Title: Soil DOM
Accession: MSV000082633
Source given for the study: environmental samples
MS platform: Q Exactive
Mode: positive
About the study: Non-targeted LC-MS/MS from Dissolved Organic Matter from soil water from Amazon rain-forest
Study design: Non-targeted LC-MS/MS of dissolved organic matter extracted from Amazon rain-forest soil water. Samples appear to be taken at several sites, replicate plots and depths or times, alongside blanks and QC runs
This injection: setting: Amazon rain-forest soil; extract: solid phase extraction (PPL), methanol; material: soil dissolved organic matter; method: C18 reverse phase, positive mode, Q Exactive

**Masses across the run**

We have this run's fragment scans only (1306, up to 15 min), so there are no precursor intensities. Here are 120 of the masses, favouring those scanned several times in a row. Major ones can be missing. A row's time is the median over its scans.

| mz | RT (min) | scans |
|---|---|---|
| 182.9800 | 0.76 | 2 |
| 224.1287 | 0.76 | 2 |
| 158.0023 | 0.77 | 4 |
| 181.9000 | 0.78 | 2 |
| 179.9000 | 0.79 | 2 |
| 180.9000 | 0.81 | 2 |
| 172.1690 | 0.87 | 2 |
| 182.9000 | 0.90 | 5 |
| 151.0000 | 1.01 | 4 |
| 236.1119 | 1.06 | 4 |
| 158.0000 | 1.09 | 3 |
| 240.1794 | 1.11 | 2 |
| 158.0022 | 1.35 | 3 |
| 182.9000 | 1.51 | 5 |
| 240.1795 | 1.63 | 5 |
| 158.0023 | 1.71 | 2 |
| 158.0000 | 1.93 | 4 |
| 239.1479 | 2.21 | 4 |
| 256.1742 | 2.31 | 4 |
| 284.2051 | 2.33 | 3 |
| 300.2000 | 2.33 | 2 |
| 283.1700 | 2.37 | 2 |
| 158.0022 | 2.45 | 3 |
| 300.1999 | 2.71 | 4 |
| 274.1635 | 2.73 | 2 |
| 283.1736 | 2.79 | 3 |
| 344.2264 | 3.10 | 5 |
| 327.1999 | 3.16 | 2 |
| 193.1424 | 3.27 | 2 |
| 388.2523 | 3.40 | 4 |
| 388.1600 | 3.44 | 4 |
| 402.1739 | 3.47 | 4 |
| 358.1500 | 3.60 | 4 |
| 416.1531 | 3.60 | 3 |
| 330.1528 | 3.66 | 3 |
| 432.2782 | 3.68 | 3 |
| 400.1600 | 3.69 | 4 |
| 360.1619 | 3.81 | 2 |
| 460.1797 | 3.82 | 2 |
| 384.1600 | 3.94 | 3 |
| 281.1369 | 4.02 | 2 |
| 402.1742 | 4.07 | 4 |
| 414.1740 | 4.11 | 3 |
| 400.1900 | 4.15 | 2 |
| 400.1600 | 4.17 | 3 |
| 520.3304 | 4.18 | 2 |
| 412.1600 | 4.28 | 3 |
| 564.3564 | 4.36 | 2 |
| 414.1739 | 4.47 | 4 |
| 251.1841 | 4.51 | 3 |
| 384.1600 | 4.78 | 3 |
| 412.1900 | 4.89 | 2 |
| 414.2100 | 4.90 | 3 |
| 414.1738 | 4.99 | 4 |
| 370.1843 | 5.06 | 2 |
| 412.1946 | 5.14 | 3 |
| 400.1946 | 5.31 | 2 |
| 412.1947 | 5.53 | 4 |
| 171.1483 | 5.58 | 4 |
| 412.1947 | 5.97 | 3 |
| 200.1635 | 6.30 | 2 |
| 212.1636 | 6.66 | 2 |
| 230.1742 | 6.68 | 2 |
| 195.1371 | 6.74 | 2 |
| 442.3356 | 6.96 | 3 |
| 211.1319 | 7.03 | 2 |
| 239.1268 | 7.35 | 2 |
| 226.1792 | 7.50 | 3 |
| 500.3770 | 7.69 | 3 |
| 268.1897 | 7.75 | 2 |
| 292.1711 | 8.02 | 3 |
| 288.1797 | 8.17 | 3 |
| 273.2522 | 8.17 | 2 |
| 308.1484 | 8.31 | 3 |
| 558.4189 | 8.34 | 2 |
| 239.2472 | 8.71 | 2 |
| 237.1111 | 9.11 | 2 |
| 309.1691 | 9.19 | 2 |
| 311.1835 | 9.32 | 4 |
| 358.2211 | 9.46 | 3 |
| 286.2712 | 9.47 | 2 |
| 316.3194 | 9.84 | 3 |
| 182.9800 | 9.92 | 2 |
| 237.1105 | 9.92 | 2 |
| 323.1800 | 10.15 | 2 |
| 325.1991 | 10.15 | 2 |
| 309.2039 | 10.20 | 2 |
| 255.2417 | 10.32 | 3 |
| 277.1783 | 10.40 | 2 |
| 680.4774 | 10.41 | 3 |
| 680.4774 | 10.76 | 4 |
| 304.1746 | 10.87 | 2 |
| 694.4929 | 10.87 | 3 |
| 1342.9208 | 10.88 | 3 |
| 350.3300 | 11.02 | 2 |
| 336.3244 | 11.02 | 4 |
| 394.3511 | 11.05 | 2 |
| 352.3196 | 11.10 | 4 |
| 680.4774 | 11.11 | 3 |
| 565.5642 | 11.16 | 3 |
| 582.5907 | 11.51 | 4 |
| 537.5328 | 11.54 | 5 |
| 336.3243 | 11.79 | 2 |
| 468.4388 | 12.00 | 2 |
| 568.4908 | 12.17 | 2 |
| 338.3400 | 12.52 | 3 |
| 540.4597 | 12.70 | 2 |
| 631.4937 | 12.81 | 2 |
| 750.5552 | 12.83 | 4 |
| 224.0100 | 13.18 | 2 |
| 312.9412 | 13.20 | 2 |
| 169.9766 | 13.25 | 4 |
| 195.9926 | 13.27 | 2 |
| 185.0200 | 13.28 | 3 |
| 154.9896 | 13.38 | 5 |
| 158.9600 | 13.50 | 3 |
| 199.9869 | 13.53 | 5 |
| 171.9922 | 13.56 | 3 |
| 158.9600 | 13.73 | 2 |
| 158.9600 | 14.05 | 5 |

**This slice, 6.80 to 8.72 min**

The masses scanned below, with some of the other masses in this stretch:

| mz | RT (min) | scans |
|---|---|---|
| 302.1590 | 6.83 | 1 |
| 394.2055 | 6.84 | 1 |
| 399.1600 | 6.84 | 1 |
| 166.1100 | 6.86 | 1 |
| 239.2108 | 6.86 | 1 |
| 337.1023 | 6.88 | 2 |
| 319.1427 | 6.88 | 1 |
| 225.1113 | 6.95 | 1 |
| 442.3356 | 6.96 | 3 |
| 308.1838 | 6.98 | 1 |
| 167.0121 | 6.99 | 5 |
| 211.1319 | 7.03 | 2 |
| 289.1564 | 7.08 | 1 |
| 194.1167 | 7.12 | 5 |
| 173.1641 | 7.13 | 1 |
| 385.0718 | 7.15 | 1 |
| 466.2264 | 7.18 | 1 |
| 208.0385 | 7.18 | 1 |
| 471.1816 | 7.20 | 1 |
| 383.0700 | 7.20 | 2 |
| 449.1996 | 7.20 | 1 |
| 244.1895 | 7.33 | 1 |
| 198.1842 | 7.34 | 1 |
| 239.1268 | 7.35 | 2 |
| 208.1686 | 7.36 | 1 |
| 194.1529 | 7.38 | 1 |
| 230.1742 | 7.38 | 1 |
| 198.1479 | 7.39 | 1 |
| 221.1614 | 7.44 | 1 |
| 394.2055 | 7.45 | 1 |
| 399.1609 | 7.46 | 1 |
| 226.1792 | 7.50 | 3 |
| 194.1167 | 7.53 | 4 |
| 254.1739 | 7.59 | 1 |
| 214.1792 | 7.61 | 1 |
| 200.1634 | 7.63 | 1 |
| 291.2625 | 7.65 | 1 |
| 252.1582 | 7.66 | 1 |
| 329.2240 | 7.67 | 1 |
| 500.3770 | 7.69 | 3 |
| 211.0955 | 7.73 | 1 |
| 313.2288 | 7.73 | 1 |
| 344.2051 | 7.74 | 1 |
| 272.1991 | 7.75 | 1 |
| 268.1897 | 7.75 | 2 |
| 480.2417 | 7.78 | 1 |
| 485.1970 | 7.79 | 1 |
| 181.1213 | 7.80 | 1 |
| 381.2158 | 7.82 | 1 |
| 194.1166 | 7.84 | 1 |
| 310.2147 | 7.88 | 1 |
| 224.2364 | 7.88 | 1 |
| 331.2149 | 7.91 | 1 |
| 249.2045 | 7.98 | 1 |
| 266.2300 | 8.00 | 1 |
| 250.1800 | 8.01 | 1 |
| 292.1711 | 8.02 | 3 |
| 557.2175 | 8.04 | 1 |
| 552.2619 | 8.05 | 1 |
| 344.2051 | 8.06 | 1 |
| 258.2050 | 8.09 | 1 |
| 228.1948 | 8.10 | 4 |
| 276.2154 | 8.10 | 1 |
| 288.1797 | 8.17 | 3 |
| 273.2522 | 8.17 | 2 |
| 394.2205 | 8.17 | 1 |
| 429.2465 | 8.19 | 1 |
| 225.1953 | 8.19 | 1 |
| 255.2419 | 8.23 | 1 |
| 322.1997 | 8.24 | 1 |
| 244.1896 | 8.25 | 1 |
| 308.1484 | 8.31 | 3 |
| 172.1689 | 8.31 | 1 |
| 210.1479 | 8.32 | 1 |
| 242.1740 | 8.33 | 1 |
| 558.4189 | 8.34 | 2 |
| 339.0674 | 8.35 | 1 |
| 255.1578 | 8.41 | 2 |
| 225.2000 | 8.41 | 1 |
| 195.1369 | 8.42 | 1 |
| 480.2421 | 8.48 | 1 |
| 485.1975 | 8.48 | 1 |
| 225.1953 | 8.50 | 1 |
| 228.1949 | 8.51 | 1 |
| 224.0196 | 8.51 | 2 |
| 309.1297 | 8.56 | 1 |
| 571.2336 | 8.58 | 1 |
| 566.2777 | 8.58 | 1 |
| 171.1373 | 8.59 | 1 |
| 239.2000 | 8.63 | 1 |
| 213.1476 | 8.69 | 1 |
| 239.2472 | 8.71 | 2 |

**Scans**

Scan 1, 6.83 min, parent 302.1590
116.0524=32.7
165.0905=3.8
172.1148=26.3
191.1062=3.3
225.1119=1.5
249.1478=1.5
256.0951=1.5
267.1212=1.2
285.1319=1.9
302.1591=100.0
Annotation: Tentative composition C14H24NO6+. This scan alone may not settle the call.

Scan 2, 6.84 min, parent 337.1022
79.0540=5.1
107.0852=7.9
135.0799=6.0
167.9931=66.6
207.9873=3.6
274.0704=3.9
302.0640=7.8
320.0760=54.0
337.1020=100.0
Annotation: Likely formula C16H20N2O2S2 ([M+H]+, ion C16H21N2O2S2+).
Ranked candidates for C16H20N2O2S2 [M+H]+: NC(=O)CCCCCCC(=O)CSc1nc2ccccc2s1 (in silico) 18%; something else 82%
Assigned peaks: 79.0540 C6H7+; 107.0852 C8H11+; 135.0799 C9H11O+; 167.9931 C7H6NS2+ (C9H15NO2 lost); 207.9873 C9H6NOS2+ (C7H15NO lost); 274.0704 C15H16NS2+ (CH5NO2 lost); 320.0760 C16H18NO2S2+ (NH3 lost); 337.1020 C16H21N2O2S2+ (precursor)

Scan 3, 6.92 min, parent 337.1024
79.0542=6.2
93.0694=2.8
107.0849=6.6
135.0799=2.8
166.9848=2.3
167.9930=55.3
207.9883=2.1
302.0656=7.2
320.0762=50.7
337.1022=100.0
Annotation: Likely formula C16H20N2O2S2 ([M+H]+, ion C16H21N2O2S2+).
Ranked candidates for C16H20N2O2S2 [M+H]+: NC(=O)CCCCCCC(=O)CSc1nc2ccccc2s1 (in silico) 18%; something else 82%
Assigned peaks: 79.0542 C6H7+; 93.0694 C7H9+; 107.0849 C8H11+; 135.0799 C9H11O+; 167.9930 C7H6NS2+ (C9H15NO2 lost); 302.0656 C16H16NOS2+ (H2O + NH3 lost); 320.0762 C16H18NO2S2+ (NH3 lost); 337.1022 C16H21N2O2S2+ (precursor)

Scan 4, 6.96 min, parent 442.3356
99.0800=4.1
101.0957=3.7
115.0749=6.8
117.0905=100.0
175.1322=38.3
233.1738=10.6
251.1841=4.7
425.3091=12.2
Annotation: [M+NH4]+ of C21H44O8, probably PPG (7), CC(O)COC(C)COC(C)COC(C)COC(C)COC(C)COC(C)CO. Likely class: Organooxygen compounds.
Ranked candidates for C21H44O8 [M+NH4]+: PPG (7), CC(O)COC(C)COC(C)COC(C)COC(C)COC(C)COC(C)CO 76%; CC(O)COCC(C)OCC(C)OCC(C)OCC(C)OCC(C)OCC(C)O 4%; something else 20%
Assigned peaks: 99.0800 C6H11O+; 115.0749 C6H11O2+; 117.0905 C6H13O2+; 175.1322 C9H19O3+; 233.1738 C12H25O4+; 251.1841 C12H27O5+ (C9H21NO3 lost); 425.3091 C21H45O8+ (NH3 lost)

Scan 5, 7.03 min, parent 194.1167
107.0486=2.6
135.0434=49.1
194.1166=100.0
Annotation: Composition C11H16NO2+; not identified further.
Assigned peaks: 107.0486 C7H7O+ (C4H9NO lost); 135.0434 C8H7O2+ (C3H9N lost); 194.1166 C11H16NO2+ (precursor)

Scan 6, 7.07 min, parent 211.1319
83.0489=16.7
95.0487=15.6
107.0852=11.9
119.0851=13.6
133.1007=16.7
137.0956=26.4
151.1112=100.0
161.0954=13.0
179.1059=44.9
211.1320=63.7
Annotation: Composition C12H19O3+; not identified further.
Assigned peaks: 83.0489 C5H7O+ (C7H12O2 lost); 95.0487 C6H7O+ (C6H12O2 lost); 107.0852 C8H11+ (C4H8O3 lost); 119.0851 C9H11+ (C3H8O3 lost); 133.1007 C10H13+ (C2H6O3 lost); 137.0956 C9H13O+ (C3H6O2 lost); 151.1112 C10H15O+ (C2H4O2 lost); 161.0954 C11H13O+; 179.1059 C11H15O2+ (CH4O lost); 211.1320 C12H19O3+ (precursor)

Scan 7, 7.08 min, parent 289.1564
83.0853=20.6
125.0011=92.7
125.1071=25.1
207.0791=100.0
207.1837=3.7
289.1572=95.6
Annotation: Tentative composition C13H25N2O3S+.
Ranked candidates for C13H24N2O3S [M+H]+: (cyclohexylamino)-cyclohexyliminomethanesulfonic acid, O=S(=O)(O)C(=NC1CCCCC1)NC1CCCCC1 46%; something else 54%
Assigned peaks: 83.0853 C6H11+; 125.1071 C7H13N2+ (C6H12O3S lost); 207.0791 C7H15N2O3S+ (C6H10 lost); 289.1572 C13H25N2O3S+ (precursor)

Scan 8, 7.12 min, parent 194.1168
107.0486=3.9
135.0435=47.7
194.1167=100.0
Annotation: Composition C11H16NO2+; not identified further.
Assigned peaks: 107.0486 C7H7O+ (C4H9NO lost); 135.0435 C8H7O2+ (C3H9N lost); 194.1167 C11H16NO2+ (precursor)

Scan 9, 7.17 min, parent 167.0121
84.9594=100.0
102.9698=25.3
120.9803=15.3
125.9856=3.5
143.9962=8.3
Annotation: Likely inorganic or metal-containing ion.

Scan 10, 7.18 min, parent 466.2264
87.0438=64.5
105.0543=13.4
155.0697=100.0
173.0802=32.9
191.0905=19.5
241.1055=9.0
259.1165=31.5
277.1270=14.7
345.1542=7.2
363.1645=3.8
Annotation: [M+NH4]+ of C20H32O11, probably CC(O)CC(=O)OC(C)CC(=O)OC(C)CC(=O)OC(C)CC(=O)OC(C)CC(=O)O. Likely class: Carboxylic acids and derivatives.
Ranked candidates for C20H32O11 [M+NH4]+: CC(O)CC(=O)OC(C)CC(=O)OC(C)CC(=O)OC(C)CC(=O)OC(C)CC(=O)O 74%; something else 26%
Assigned peaks: 87.0438 C4H7O2+; 105.0543 C4H9O3+; 155.0697 C8H11O3+; 173.0802 C8H13O4+; 191.0905 C8H15O5+; 241.1055 C12H17O5+; 259.1165 C12H19O6+; 277.1270 C12H21O7+ (C8H15NO4 lost); 345.1542 C16H25O8+ (C4H11NO3 lost)

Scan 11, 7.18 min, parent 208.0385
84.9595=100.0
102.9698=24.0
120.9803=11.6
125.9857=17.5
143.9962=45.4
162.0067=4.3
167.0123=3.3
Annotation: Likely calcium adduct ion: CaC7H10N3O2+.

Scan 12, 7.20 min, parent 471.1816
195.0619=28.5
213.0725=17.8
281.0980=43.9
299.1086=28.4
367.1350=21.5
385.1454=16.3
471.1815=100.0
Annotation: Appears at about the same time as scan 10, and together they fit one molecule, C20H32O11, as [M+NH4]+ there and [M+Na]+ here. [M+Na]+ of C20H32O11, probably CC(O)CC(=O)OC(C)CC(=O)OC(C)CC(=O)OC(C)CC(=O)OC(C)CC(=O)O. Likely class: Carboxylic acids and derivatives.
Ranked candidates for C20H32O11 [M+Na]+: CC(O)CC(=O)OC(C)CC(=O)OC(C)CC(=O)OC(C)CC(=O)OC(C)CC(=O)O 78%; something else 22%
Assigned peaks: 195.0619 C8H12NaO4+; 213.0725 C8H14NaO5+; 281.0980 C12H18NaO6+ (C8H14O5 lost); 299.1086 C12H20NaO7+ (C8H12O4 lost); 367.1350 C16H24NaO8+ (C4H8O3 lost); 385.1454 C16H26NaO9+ (C4H6O2 lost); 471.1815 C20H32NaO11+ (precursor)

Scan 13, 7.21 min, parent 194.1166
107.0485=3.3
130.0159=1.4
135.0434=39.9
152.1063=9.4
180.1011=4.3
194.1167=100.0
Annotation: Composition C11H16NO2+; not identified further.
Ranked candidates for C11H16NO2 [M]+: (4-carboxyphenyl)methyl-trimethylazanium, C[N+](C)(C)Cc1ccc(C(=O)O)cc1 15%; C[N+](C)(C)CC(=O)c1ccc(O)cc1 (in silico) 7%; something else 78%
Assigned peaks: 107.0485 C7H7O+ (C4H9NO lost); 135.0434 C8H7O2+ (C3H9N lost); 152.1063 C9H14NO+ (C2H2O lost); 180.1011 C10H14NO2+ (CH2 lost); 194.1167 C11H16NO2+ (precursor)

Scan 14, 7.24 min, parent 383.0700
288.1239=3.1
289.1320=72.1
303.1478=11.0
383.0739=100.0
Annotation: Formula candidates: C21H17Cl2N2O+ 0.32.

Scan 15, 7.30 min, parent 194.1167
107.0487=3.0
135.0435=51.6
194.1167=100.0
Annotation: Composition C11H16NO2+; not identified further.
Assigned peaks: 107.0487 C7H7O+ (C4H9NO lost); 135.0435 C8H7O2+ (C3H9N lost); 194.1167 C11H16NO2+ (precursor)

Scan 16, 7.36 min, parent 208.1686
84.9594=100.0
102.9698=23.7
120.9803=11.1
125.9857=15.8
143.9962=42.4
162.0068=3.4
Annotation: Tentative composition C13H22NO+. This ion alone may not settle the call. Some main peaks are unassigned, so the spectrum may be mixed.

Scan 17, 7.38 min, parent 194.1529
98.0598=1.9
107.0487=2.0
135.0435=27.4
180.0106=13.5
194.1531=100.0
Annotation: Tentative composition C12H20NO+.

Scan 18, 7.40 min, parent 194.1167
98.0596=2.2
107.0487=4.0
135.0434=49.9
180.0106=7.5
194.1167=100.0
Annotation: Composition C11H16NO2+; not identified further.
Assigned peaks: 98.0596 C5H8NO+ (C6H8O lost); 107.0487 C7H7O+ (C4H9NO lost); 135.0434 C8H7O2+ (C3H9N lost); 194.1167 C11H16NO2+ (precursor)

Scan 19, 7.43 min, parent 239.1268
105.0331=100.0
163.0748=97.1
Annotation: Likely formula C13H18O4 ([M+H]+, ion C13H19O4+).
Assigned peaks: 105.0331 C7H5O+ (C6H14O3 lost); 163.0748 C10H11O2+ (C3H8O2 lost)

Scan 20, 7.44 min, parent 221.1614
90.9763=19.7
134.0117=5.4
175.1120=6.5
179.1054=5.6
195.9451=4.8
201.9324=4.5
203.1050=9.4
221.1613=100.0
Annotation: Composition C11H22N2NaO+; not identified further. This ion alone may not settle the call.

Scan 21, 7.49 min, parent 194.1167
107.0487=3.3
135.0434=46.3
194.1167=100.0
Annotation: Composition C11H16NO2+; not identified further.
Assigned peaks: 107.0487 C7H7O+ (C4H9NO lost); 135.0434 C8H7O2+ (C3H9N lost); 194.1167 C11H16NO2+ (precursor)

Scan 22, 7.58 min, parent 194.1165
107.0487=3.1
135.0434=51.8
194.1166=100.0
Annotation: Composition C11H16NO2+; not identified further.
Assigned peaks: 107.0487 C7H7O+ (C4H9NO lost); 135.0434 C8H7O2+ (C3H9N lost); 194.1166 C11H16NO2+ (precursor)

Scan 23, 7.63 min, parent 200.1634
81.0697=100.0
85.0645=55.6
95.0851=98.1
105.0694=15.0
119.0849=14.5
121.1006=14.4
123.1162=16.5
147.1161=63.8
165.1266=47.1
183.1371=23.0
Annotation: Composition C11H22NO2+; not identified further.
Assigned peaks: 81.0697 C6H9+ (C5H13NO2 lost); 85.0645 C5H9O+ (C6H13NO lost); 95.0851 C7H11+ (C4H11NO2 lost); 105.0694 C8H9+; 119.0849 C9H11+; 121.1006 C9H13+; 123.1162 C9H15+ (C2H7NO2 lost); 147.1161 C11H15+ (2 H2O + NH3 lost); 165.1266 C11H17O+ (H2O + NH3 lost); 183.1371 C11H19O2+ (NH3 lost)

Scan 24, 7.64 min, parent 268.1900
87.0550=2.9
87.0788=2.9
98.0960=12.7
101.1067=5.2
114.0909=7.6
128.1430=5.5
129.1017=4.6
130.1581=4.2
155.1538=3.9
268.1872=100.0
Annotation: Small ions: 130.1581 C8H20N+, 128.1430 C8H18N+, 114.0909 C6H12NO+, 101.1067 C5H13N2+, 98.0960 C6H12N+. Formula candidates: C15H26NO3+ 0.23.

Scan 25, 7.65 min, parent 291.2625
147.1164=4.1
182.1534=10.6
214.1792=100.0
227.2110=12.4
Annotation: Formula candidates: C15H35N2O3+ 0.39.

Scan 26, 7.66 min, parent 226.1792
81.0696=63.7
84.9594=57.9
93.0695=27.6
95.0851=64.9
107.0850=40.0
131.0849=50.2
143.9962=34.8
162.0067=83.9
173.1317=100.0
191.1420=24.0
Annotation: Composition C13H24NO2+; not identified further.
Assigned peaks: 81.0696 C6H9+ (C7H15NO2 lost); 93.0695 C7H9+ (C6H15NO2 lost); 95.0851 C7H11+ (C6H13NO2 lost); 107.0850 C8H11+ (C5H13NO2 lost); 131.0849 C10H11+; 173.1317 C13H17+ (2 H2O + NH3 lost); 191.1420 C13H19O+ (H2O + NH3 lost)

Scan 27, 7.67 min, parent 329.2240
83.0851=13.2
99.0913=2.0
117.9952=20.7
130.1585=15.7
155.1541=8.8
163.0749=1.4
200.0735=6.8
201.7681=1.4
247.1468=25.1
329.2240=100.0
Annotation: Formula candidates: C17H33N2O2S+ 0.85. The first would be C17H32N2O2S as [M+H]+. Assuming C17H33N2O2S+: fragments: 247.1468 C11H23N2O2S+, 200.0735 C9H14NO2S+, 163.0749 C10H11O2+, 155.1541 C9H19N2+, 130.1585 C8H20N+, 117.9952 C3H4NO2S+, 99.0913 C5H11N2+, 83.0851 C6H11+.

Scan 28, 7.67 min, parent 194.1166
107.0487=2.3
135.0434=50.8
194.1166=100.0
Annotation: Composition C11H16NO2+; not identified further.
Assigned peaks: 107.0487 C7H7O+ (C4H9NO lost); 135.0434 C8H7O2+ (C3H9N lost); 194.1166 C11H16NO2+ (precursor)

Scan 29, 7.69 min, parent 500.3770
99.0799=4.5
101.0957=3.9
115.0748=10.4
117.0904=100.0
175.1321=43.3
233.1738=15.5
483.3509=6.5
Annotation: [M+NH4]+ of C24H50O9, probably PPG (8), CC(O)COC(C)COC(C)COC(C)COC(C)COC(C)COC(C)COC(C)CO. Likely class: Organooxygen compounds.
Ranked candidates for C24H50O9 [M+NH4]+: PPG (8), CC(O)COC(C)COC(C)COC(C)COC(C)COC(C)COC(C)COC(C)CO 77%; OCCCOCCCOCCCOCCCOCCCOCCCOCCCOCCCO 5%; CC(O)COC(C)COC(C)COC(C)COCC(C)OCC(C)OCC(C)OCC(C)O 4%; something else 14%
Assigned peaks: 99.0799 C6H11O+; 115.0748 C6H11O2+; 117.0904 C6H13O2+; 175.1321 C9H19O3+; 233.1738 C12H25O4+; 483.3509 C24H51O9+ (NH3 lost)

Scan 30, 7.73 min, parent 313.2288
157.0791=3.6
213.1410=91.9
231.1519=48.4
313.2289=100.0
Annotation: Formula candidates: C17H33N2OS+ 0.50. The first would be C17H32N2OS as [M+H]+. Assuming C17H33N2OS+: fragments: 231.1519 C11H23N2OS+, 213.1410 C11H21N2S+.

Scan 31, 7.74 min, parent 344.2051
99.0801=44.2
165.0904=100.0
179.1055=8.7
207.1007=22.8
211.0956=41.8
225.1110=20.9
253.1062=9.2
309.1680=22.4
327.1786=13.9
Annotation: Likely formula C17H26O6 ([M+NH4]+, ion C17H30NO6+).
Assigned peaks: 99.0801 C6H11O+; 165.0904 C10H13O2+ (C7H17NO4 lost); 179.1055 C11H15O2+ (C6H15NO4 lost); 211.0956 C11H15O4+ (C6H15NO2 lost); 225.1110 C12H17O4+ (C5H13NO2 lost); 309.1680 C17H25O5+ (H2O + NH3 lost); 327.1786 C17H27O6+ (NH3 lost)

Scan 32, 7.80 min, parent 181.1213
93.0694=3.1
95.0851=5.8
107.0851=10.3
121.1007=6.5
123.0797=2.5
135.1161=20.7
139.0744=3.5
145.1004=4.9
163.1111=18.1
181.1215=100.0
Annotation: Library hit: Dihydroactinidiolide; C11H16O2; [M+H]+; CC1(C)CCCC2(C)OC(=O)C=C12.
Assigned peaks: 93.0694 C7H9+ (C4H8O2 lost); 95.0851 C7H11+ (C4H6O2 lost); 107.0851 C8H11+ (C3H6O2 lost); 121.1007 C9H13+ (C2H4O2 lost); 123.0797 C8H11O+ (C3H6O lost); 135.1161 C10H15+ (CH2O2 lost); 139.0744 C8H11O2+ (C3H6 lost); 145.1004 C11H13+ (2 H2O lost); 163.1111 C11H15O+ (H2O lost); 181.1215 C11H17O2+ (precursor)

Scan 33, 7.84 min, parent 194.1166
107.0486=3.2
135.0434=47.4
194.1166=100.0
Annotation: Composition C11H16NO2+; not identified further.
Assigned peaks: 107.0486 C7H7O+ (C4H9NO lost); 135.0434 C8H7O2+ (C3H9N lost); 194.1166 C11H16NO2+ (precursor)

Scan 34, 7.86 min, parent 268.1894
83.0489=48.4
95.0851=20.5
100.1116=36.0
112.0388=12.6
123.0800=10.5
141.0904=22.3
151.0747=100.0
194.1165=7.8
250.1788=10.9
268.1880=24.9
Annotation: Composition C15H26NO3+; not identified further.
Assigned peaks: 83.0489 C5H7O+ (C10H19NO2 lost); 95.0851 C7H11+ (C8H15NO3 lost); 100.1116 C6H14N+ (C9H12O3 lost); 112.0388 C5H6NO2+ (C10H20O lost); 123.0800 C8H11O+ (C7H15NO2 lost); 141.0904 C8H13O2+ (C7H13NO lost); 151.0747 C9H11O2+ (C6H15NO lost); 194.1165 C11H16NO2+ (C4H10O lost); 250.1788 C15H24NO2+ (H2O lost); 268.1880 C15H26NO3+ (precursor)

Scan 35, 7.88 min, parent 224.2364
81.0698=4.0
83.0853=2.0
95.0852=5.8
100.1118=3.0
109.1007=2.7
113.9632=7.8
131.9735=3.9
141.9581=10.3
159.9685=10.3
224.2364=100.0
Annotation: Likely inorganic or metal-containing ion.

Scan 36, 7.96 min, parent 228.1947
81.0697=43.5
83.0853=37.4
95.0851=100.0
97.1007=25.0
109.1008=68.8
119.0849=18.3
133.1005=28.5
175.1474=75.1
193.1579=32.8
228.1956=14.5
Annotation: Composition C13H26NO2+; not identified further. Likely class: Fatty Acyls.
Assigned peaks: 81.0697 C6H9+ (C7H17NO2 lost); 83.0853 C6H11+ (C7H15NO2 lost); 95.0851 C7H11+ (C6H15NO2 lost); 97.1007 C7H13+ (C6H13NO2 lost); 109.1008 C8H13+ (C5H13NO2 lost); 119.0849 C9H11+; 133.1005 C10H13+; 175.1474 C13H19+ (2 H2O + NH3 lost); 193.1579 C13H21O+ (H2O + NH3 lost); 228.1956 C13H26NO2+ (precursor)

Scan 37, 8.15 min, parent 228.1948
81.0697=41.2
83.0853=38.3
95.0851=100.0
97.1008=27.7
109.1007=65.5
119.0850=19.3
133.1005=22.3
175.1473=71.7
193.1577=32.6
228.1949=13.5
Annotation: Composition C13H26NO2+; not identified further.
Assigned peaks: 81.0697 C6H9+ (C7H17NO2 lost); 83.0853 C6H11+ (C7H15NO2 lost); 95.0851 C7H11+ (C6H15NO2 lost); 97.1008 C7H13+ (C6H13NO2 lost); 109.1007 C8H13+ (C5H13NO2 lost); 119.0850 C9H11+; 133.1005 C10H13+; 175.1473 C13H19+ (2 H2O + NH3 lost); 193.1577 C13H21O+ (H2O + NH3 lost); 228.1949 C13H26NO2+ (precursor)

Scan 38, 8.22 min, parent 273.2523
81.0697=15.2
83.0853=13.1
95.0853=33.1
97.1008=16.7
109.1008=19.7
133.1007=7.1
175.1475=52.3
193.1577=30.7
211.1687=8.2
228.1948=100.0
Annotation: Composition C15H33N2O2+; not identified further. This ion alone may not settle the call.
Assigned peaks: 81.0697 C6H9+; 83.0853 C6H11+ (C9H22N2O2 lost); 95.0853 C7H11+; 97.1008 C7H13+ (C8H20N2O2 lost); 109.1008 C8H13+; 133.1007 C10H13+; 228.1948 C13H26NO2+ (C2H7N lost)

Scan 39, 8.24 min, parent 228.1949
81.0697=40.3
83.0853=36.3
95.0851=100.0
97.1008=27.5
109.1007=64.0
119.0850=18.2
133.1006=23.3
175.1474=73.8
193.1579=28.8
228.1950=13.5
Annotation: Composition C13H26NO2+; not identified further. Likely class: Fatty Acyls.
Assigned peaks: 81.0697 C6H9+ (C7H17NO2 lost); 83.0853 C6H11+ (C7H15NO2 lost); 95.0851 C7H11+ (C6H15NO2 lost); 97.1008 C7H13+ (C6H13NO2 lost); 109.1007 C8H13+ (C5H13NO2 lost); 119.0850 C9H11+; 133.1006 C10H13+; 175.1474 C13H19+ (2 H2O + NH3 lost); 193.1579 C13H21O+ (H2O + NH3 lost); 228.1950 C13H26NO2+ (precursor)

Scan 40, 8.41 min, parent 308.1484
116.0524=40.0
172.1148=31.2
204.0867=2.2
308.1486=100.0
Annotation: Ion C17H26NS2+; neutral C17H25NS2, RDBE 6; structure open.
Assigned peaks: 116.0524 C5H10NS+ (C12H16S lost); 172.1148 C9H18NS+ (C8H8S lost); 204.0867 C9H18NS2+ (C8H8 lost); 308.1486 C17H26NS2+ (precursor)

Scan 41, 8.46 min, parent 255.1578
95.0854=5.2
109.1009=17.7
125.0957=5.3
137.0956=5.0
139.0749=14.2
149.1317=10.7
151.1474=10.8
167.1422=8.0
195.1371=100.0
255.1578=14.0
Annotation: Likely formula C14H22O4 ([M+H]+, ion C14H23O4+).
Assigned peaks: 95.0854 C7H11+ (C7H12O4 lost); 109.1009 C8H13+ (C6H10O4 lost); 125.0957 C8H13O+ (C6H10O3 lost); 137.0956 C9H13O+ (C5H10O3 lost); 139.0749 C8H11O2+ (C6H12O2 lost); 149.1317 C11H17+ (C3H6O4 lost); 151.1474 C11H19+ (C3H4O4 lost); 167.1422 C11H19O+ (C3H4O3 lost); 195.1371 C12H19O2+ (C2H4O2 lost); 255.1578 C14H23O4+ (precursor)

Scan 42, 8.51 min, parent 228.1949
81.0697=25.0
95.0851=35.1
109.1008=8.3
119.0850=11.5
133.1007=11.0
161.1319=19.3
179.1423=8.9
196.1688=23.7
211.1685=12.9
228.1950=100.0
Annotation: Likely formula C13H25NO2 ([M+H]+, ion C13H26NO2+).
Assigned peaks: 81.0697 C6H9+ (C7H17NO2 lost); 95.0851 C7H11+ (C6H15NO2 lost); 109.1008 C8H13+ (C5H13NO2 lost); 119.0850 C9H11+; 133.1007 C10H13+; 161.1319 C12H17+; 179.1423 C12H19O+; 196.1688 C12H22NO+ (CH4O lost); 211.1685 C13H23O2+ (NH3 lost); 228.1950 C13H26NO2+ (precursor)

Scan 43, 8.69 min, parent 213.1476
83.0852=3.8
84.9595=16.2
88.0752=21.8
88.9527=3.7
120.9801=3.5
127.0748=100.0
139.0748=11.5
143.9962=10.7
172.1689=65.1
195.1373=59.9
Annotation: Likely formula C12H20O3 ([M+H]+, ion C12H21O3+).
Assigned peaks: 127.0748 C7H11O2+ (C5H10O lost); 139.0748 C8H11O2+ (C4H10O lost); 195.1373 C12H19O2+ (H2O lost)

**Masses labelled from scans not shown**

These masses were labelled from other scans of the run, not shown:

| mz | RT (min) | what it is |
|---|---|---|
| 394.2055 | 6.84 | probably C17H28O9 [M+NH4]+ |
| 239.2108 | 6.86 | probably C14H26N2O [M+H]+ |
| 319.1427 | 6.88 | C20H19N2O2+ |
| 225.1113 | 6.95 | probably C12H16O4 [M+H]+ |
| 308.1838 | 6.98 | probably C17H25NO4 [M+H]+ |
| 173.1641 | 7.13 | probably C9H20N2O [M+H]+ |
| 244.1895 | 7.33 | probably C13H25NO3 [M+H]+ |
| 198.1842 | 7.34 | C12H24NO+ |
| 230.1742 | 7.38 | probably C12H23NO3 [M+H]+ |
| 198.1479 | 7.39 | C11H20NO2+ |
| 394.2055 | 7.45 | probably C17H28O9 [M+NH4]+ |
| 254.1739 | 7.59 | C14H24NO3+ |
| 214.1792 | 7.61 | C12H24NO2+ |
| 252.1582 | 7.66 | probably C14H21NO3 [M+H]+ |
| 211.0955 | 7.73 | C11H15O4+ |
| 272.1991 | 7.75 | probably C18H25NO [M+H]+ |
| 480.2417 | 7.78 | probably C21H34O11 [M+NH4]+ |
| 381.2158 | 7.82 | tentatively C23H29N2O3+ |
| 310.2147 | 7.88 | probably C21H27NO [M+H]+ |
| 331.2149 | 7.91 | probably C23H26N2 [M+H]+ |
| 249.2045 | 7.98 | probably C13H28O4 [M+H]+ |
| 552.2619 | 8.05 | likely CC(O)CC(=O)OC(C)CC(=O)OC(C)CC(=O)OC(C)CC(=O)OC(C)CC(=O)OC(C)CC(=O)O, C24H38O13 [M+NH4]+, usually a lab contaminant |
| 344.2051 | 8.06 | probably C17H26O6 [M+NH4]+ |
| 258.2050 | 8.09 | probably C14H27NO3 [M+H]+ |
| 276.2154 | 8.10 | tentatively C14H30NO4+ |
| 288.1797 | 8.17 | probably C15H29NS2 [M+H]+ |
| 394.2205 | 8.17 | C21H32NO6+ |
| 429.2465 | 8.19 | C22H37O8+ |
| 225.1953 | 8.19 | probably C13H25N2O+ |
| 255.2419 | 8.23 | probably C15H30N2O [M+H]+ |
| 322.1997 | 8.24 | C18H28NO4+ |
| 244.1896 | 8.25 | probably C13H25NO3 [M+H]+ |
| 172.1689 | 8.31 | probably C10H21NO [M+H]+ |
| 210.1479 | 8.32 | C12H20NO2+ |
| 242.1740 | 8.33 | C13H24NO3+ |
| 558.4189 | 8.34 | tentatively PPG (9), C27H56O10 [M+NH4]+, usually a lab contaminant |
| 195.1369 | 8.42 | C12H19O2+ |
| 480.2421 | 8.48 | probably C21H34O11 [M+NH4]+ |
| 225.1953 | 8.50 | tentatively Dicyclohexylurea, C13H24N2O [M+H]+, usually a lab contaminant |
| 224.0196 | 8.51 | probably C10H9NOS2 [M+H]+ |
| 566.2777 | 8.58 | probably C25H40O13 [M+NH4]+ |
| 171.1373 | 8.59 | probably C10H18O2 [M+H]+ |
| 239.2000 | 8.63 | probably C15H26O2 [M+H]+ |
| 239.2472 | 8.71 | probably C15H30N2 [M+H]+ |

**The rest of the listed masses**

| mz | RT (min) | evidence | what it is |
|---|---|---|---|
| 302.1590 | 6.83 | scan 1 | tentatively C14H24NO6+ |
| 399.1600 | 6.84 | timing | probably [M+Na]+ of the molecule that gives 394.2055 (C17H28O9) |
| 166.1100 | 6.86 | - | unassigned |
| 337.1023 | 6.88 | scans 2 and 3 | probably C16H20N2O2S2 [M+H]+ |
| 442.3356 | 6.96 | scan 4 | likely PPG (7), C21H44O8 [M+NH4]+, usually a lab contaminant |
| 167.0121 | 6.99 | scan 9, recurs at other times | probably an inorganic or metal-containing ion (perhaps background, or a peak's tail) |
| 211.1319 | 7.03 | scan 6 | C12H19O3+ |
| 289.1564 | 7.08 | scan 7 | tentatively C13H25N2O3S+ |
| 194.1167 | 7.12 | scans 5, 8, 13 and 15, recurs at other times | C11H16NO2+ (perhaps background, or a peak's tail) |
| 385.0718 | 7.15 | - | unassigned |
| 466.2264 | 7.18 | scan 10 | likely CC(O)CC(=O)OC(C)CC(=O)OC(C)CC(=O)OC(C)CC(=O)OC(C)CC(=O)O, C20H32O11 [M+NH4]+ |
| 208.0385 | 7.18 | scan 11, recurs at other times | probably a calcium adduct ion (perhaps background, or a peak's tail) |
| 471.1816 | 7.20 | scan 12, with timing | probably [M+Na]+ of the molecule that gives 466.2264 (C20H32O11) |
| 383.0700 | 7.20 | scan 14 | unassigned |
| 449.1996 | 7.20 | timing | probably [M+H]+ of the molecule that gives 466.2264 (C20H32O11) |
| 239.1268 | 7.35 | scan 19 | probably C13H18O4 [M+H]+ |
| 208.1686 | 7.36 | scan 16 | tentatively C13H22NO+ (the spectrum may be mixed) |
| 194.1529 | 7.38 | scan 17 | tentatively C12H20NO+ |
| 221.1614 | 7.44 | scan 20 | probably C11H22N2NaO+ |
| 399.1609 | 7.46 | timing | probably [M+Na]+ of the molecule that gives 394.2055 (C17H28O9) |
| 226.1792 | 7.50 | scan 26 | C13H24NO2+ |
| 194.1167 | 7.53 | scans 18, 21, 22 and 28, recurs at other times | C11H16NO2+ (perhaps background, or a peak's tail) |
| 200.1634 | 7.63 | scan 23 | C11H22NO2+ |
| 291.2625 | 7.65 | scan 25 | unassigned |
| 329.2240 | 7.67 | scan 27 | unassigned |
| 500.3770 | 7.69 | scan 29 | likely PPG (8), C24H50O9 [M+NH4]+, usually a lab contaminant |
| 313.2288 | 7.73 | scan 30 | unassigned |
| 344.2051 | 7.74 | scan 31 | probably C17H26O6 [M+NH4]+ |
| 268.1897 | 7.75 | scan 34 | C15H26NO3+ |
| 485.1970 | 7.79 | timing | probably [M+Na]+ of the molecule that gives 480.2417 (C21H34O11) |
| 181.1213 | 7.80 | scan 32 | putatively Dihydroactinidiolide, C11H16O2 [M+H]+ |
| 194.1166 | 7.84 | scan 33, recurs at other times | C11H16NO2+ (perhaps background, or a peak's tail) |
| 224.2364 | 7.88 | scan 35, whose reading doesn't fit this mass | unassigned |
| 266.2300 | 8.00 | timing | probably [M+NH4]+ of the molecule that gives 249.2045 (C13H28O4) |
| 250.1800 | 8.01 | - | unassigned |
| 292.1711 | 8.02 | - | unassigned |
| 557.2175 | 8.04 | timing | probably [M+Na]+ of the molecule that gives 552.2619 (C24H38O13), usually a lab contaminant |
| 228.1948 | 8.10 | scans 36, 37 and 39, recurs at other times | C13H26NO2+ (perhaps background, or a peak's tail) |
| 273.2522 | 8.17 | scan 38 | probably C15H33N2O2+ |
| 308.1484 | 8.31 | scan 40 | C17H26NS2+ |
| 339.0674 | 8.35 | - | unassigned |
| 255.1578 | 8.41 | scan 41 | probably C14H22O4 [M+H]+ |
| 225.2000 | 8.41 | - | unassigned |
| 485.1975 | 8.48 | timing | probably [M+Na]+ of the molecule that gives 480.2421 (C21H34O11) |
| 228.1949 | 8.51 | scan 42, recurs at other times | probably C13H25NO2 [M+H]+ (perhaps background, or a peak's tail) |
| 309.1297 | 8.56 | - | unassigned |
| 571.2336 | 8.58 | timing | probably [M+Na]+ of the molecule that gives 566.2777 (C25H40O13) |
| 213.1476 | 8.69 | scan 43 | probably C12H20O3 [M+H]+ |

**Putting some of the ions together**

- At 6.84 min, 2 masses probably come from one molecule, C17H28O9: 394.2055 [M+NH4]+ and 399.1600 [M+Na]+.
- At 7.18 min, 3 masses probably come from one molecule, likely CC(O)CC(=O)OC(C)CC(=O)OC(C)CC(=O)OC(C)CC(=O)OC(C)CC(=O)O (C20H32O11): 466.2264 [M+NH4]+, 449.1996 [M+H]+ and 471.1816 [M+Na]+.
- At 7.45 min, 2 masses probably come from one molecule, C17H28O9: 394.2055 [M+NH4]+ and 399.1609 [M+Na]+.
- At 7.78 min, 2 masses probably come from one molecule, C21H34O11: 480.2417 [M+NH4]+ and 485.1970 [M+Na]+.
- At 7.98 min, 2 masses probably come from one molecule, C13H28O4: 249.2045 [M+H]+ and 266.2300 [M+NH4]+.
- At 8.05 min, 2 masses probably come from one molecule, likely CC(O)CC(=O)OC(C)CC(=O)OC(C)CC(=O)OC(C)CC(=O)OC(C)CC(=O)OC(C)CC(=O)O (C24H38O13), usually a lab contaminant: 552.2619 [M+NH4]+ and 557.2175 [M+Na]+.
- At 8.48 min, 2 masses probably come from one molecule, C21H34O11: 480.2421 [M+NH4]+ and 485.1975 [M+Na]+.
- At 8.58 min, 2 masses probably come from one molecule, C25H40O13: 566.2777 [M+NH4]+ and 571.2336 [M+Na]+.